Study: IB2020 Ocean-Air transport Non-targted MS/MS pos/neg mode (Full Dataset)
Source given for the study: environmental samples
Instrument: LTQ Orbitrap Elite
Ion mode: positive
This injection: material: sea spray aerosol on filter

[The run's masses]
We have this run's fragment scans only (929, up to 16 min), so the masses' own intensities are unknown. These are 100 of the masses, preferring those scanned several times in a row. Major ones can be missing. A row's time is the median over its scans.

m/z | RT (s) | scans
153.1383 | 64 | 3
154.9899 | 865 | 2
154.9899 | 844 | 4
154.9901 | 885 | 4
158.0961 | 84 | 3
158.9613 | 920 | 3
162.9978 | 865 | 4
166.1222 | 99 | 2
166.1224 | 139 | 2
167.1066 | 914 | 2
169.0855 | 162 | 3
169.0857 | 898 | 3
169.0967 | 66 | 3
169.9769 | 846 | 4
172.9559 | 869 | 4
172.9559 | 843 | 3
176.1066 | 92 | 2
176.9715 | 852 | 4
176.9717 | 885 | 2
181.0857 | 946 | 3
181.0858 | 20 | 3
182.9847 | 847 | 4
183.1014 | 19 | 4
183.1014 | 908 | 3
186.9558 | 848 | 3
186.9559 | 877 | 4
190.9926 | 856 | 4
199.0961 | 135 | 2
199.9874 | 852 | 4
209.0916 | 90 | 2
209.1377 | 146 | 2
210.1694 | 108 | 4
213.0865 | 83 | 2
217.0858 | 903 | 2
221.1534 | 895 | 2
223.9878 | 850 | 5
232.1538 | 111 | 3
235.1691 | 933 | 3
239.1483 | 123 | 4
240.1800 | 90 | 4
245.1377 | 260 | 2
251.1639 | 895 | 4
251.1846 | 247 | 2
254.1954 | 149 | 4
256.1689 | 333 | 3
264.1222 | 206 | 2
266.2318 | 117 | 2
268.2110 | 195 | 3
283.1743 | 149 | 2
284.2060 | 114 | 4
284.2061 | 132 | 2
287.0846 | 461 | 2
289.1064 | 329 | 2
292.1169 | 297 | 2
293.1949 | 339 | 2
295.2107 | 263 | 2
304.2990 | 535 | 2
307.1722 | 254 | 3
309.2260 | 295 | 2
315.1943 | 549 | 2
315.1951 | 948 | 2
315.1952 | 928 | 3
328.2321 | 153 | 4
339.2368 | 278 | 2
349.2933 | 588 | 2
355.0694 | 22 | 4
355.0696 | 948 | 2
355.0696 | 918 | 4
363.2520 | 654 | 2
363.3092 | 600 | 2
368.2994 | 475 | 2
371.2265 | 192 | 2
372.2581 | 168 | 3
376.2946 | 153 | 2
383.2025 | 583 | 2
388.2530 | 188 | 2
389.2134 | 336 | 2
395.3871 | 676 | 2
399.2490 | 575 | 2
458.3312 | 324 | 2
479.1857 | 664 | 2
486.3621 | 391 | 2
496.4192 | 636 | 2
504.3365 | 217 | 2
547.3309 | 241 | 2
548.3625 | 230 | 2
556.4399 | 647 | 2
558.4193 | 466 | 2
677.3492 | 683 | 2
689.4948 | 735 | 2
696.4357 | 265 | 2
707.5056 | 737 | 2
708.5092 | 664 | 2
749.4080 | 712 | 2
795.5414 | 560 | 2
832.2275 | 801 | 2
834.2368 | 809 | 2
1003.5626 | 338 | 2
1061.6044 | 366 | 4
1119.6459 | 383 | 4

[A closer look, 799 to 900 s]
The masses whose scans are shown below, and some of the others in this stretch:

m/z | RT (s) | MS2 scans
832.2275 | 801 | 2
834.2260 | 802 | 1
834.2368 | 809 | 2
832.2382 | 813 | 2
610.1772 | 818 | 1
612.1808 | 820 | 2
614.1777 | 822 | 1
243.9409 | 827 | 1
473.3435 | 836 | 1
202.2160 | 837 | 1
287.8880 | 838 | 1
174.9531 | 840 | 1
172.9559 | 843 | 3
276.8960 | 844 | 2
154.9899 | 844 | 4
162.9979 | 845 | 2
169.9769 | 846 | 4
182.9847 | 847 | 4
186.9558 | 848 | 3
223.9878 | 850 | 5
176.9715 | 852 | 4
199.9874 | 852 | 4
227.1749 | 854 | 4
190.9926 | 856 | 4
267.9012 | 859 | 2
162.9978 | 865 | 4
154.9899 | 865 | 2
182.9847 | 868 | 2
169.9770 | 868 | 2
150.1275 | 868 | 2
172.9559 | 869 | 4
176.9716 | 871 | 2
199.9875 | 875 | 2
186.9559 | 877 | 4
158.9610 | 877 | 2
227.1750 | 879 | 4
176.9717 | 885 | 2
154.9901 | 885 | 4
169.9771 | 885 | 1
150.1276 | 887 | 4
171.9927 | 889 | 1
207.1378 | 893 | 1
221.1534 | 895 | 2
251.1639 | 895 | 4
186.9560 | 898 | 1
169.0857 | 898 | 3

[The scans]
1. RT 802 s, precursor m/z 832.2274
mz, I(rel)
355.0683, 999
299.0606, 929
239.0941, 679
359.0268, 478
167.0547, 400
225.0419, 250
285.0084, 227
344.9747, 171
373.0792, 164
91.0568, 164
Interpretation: Likely siloxane background ion. Estimated probability 0.95.

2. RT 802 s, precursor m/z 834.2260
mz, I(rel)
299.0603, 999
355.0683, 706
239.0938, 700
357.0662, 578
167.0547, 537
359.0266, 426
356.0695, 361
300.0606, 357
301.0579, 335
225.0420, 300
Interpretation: Likely siloxane background ion. Estimated probability 0.95.

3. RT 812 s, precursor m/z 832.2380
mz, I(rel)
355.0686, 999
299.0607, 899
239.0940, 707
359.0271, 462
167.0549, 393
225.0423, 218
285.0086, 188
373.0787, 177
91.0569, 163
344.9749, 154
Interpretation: Likely siloxane background ion. Estimated probability 0.95.

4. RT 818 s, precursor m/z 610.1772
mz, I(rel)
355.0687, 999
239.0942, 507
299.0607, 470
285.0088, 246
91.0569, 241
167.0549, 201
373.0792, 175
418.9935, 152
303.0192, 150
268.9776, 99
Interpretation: Likely siloxane background ion. Estimated probability 0.95.

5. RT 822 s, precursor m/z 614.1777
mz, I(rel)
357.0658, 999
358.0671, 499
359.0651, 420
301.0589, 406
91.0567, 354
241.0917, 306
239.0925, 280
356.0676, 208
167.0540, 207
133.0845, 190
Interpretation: Unassigned.

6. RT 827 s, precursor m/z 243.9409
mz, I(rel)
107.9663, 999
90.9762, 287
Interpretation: Likely inorganic or metal-containing ion. Estimated probability 0.80.

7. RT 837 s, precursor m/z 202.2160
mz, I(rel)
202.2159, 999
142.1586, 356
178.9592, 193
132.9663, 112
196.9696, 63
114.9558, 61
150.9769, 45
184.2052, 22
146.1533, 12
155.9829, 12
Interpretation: Likely formula C12H27NO ([M+H]+, ion C12H28NO+).

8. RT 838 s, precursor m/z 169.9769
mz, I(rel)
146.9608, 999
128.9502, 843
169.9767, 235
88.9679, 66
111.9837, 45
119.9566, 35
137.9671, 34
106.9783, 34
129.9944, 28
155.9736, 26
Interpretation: Likely inorganic or metal-containing ion. Estimated probability 0.80.

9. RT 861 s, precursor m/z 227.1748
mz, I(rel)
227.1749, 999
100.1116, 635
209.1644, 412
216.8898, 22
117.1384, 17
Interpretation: The ion is C12H23N2O2+. Estimated probability 1.00.
Peaks:
- 100.1116 C6H14N+ (C6H9NO2 lost)
- 209.1644 C12H21N2O+ (H2O lost)
- 227.1749 precursor

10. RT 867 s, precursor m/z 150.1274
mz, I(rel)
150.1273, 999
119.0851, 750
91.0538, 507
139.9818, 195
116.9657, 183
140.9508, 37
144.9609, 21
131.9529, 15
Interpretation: The ion is C10H16N+. Estimated probability 1.00. Likely class: Benzene and substituted derivatives.
Peaks:
- 91.0538 C7H7+ (C3H9N lost)
- 119.0851 C9H11+ (CH5N lost)
- 150.1273 precursor

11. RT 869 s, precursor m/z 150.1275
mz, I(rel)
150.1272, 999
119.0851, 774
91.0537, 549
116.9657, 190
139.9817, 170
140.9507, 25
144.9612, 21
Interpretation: The ion is C10H16N+. Estimated probability 1.00. Likely class: Benzene and substituted derivatives.
Peaks:
- 91.0537 C7H7+ (C3H9N lost)
- 119.0851 C9H11+ (CH5N lost)
- 150.1272 precursor

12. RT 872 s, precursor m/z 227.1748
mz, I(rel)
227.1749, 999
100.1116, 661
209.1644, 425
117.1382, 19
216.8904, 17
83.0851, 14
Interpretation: The ion is C12H23N2O2+. Estimated probability 1.00.
Peaks:
- 100.1116 C6H14N+ (C6H9NO2 lost)
- 209.1644 C12H21N2O+ (H2O lost)
- 227.1749 precursor

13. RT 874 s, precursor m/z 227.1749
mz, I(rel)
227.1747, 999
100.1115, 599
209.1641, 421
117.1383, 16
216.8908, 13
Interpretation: The ion is C12H23N2O2+. Estimated probability 1.00.
Peaks:
- 100.1115 C6H14N+ (C6H9NO2 lost)
- 209.1641 C12H21N2O+ (H2O lost)
- 227.1747 precursor

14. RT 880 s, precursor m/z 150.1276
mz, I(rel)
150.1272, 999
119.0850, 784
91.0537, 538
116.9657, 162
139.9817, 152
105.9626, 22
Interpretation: The ion is C10H16N+. Estimated probability 1.00. Likely class: Benzene and substituted derivatives.
Peaks:
- 91.0537 C7H7+ (C3H9N lost)
- 119.0850 C9H11+ (CH5N lost)
- 150.1272 precursor

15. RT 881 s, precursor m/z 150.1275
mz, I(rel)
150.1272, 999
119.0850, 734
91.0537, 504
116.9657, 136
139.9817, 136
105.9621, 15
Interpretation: The ion is C10H16N+. Estimated probability 1.00. Likely class: Benzene and substituted derivatives.
Peaks:
- 91.0537 C7H7+ (C3H9N lost)
- 119.0850 C9H11+ (CH5N lost)
- 150.1272 precursor

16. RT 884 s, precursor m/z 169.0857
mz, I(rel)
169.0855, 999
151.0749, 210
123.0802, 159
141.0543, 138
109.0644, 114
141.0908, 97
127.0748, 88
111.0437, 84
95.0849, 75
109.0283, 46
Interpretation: Likely formula C9H12O3 ([M+H]+, ion C9H13O3+). Estimated probability 0.83.
Peaks:
- 95.0849 C7H11+ (C2H2O3 lost)
- 109.0283 C6H5O2+ (C3H8O lost)
- 109.0644 C7H9O+ (C2H4O2 lost)
- 111.0437 C6H7O2+ (C3H6O lost)
- 123.0802 C8H11O+ (CH2O2 lost)
- 127.0748 C7H11O2+ (C2H2O lost)
- 141.0543 C7H9O3+ (C2H4 lost)
- 141.0908 C8H13O2+ (CO lost)
- 151.0749 C9H11O2+ (H2O lost)
- 169.0855 precursor
Possible structures for C9H12O3 [M+H]+ (probability):
- 3-methyl-2-(3-oxobutyl)-2H-furan-5-one, CC(=O)CCC1OC(=O)C=C1C (11%)
- 3,5-dimethyl-5-(2-oxopropyl)furan-2-one, CC(=O)CC1(C)C=C(C)C(=O)O1 (4%)
- 8-oxaspiro[4.5]decane-7,9-dione, O=C1CC2(CCCC2)CC(=O)O1 (3%)
- not listed (82%)

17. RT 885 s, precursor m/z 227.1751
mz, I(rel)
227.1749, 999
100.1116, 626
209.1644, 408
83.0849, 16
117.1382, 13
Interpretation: The ion is C12H23N2O2+. Estimated probability 1.00.
Peaks:
- 100.1116 C6H14N+ (C6H9NO2 lost)
- 209.1644 C12H21N2O+ (H2O lost)
- 227.1749 precursor

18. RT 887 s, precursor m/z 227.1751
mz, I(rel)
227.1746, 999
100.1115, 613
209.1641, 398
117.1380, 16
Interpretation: The ion is C12H23N2O2+. Estimated probability 1.00.
Peaks:
- 100.1115 C6H14N+ (C6H9NO2 lost)
- 209.1641 C12H21N2O+ (H2O lost)
- 227.1746 precursor

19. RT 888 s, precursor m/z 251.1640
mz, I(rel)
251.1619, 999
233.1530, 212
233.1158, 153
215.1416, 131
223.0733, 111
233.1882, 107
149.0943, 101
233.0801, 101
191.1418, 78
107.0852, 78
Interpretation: The ion is C15H23O3+. Estimated probability 0.93.
Peaks:
- 107.0852 C8H11+ (C7H12O3 lost)
- 191.1418 C13H19O+ (C2H4O2 lost)
- 215.1416 C15H19O+ (2 H2O lost)
- 233.1530 C15H21O2+ (H2O lost)
- 251.1619 precursor

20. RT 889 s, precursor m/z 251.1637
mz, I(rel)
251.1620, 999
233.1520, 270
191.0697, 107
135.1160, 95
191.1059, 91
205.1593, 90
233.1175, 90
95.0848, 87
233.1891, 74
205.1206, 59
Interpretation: The ion is C15H23O3+. Estimated probability 0.98.
Peaks:
- 95.0848 C7H11+ (C8H12O3 lost)
- 135.1160 C10H15+ (C5H8O3 lost)
- 191.1059 C12H15O2+ (C3H8O lost)
- 205.1206 C13H17O2+ (C2H6O lost)
- 233.1520 C15H21O2+ (H2O lost)
- 251.1620 precursor
Possible structures for C15H22O3 [M+H]+ (probability):
- CC1(C)CCCC2(C)C3=C(CCC12)C(O)OC3=O (13%)
- 11-Epivaldiviolide, CC1(C)CCCC2(C)C3=C(CCC12)C(=O)OC3O (8%)
- not listed (79%)

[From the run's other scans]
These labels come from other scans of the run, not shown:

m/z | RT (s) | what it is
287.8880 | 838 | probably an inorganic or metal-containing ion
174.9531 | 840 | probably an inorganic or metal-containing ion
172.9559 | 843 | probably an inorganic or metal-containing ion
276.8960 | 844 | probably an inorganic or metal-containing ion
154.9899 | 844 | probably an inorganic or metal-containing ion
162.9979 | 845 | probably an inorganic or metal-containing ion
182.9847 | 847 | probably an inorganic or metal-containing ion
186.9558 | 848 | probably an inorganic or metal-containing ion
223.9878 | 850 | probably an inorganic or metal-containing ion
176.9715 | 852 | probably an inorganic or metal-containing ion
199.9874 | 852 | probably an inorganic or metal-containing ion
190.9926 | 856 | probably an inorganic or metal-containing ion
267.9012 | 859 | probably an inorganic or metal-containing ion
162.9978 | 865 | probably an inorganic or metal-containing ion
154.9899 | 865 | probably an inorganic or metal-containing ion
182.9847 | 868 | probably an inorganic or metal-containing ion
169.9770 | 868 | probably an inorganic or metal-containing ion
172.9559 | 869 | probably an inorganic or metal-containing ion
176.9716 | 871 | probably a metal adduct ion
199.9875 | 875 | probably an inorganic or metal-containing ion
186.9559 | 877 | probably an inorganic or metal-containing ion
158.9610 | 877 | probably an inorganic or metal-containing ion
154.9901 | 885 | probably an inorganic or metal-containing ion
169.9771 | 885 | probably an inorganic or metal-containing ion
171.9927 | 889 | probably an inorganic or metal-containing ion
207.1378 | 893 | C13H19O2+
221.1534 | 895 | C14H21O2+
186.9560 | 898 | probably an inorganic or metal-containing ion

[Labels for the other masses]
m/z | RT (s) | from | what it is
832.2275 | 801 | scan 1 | probably a siloxane background ion
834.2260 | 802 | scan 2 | probably a siloxane background ion
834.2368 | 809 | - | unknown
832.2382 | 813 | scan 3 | probably a siloxane background ion
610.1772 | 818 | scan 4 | probably a siloxane background ion
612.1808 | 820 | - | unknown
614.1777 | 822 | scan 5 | unknown
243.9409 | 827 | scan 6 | probably an inorganic or metal-containing ion
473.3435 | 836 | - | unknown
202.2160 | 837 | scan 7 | probably C12H27NO [M+H]+
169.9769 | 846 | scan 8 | probably an inorganic or metal-containing ion
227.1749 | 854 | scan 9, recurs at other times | C12H23N2O2+ (perhaps background, or a peak's tail)
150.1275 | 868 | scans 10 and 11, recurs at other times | C10H16N+ (perhaps background, or a peak's tail)
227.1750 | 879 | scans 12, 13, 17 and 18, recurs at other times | C12H23N2O2+ (perhaps background, or a peak's tail)
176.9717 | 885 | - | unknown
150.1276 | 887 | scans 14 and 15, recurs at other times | C10H16N+ (perhaps background, or a peak's tail)
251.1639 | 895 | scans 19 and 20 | C15H23O3+
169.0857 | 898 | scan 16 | probably C9H12O3 [M+H]+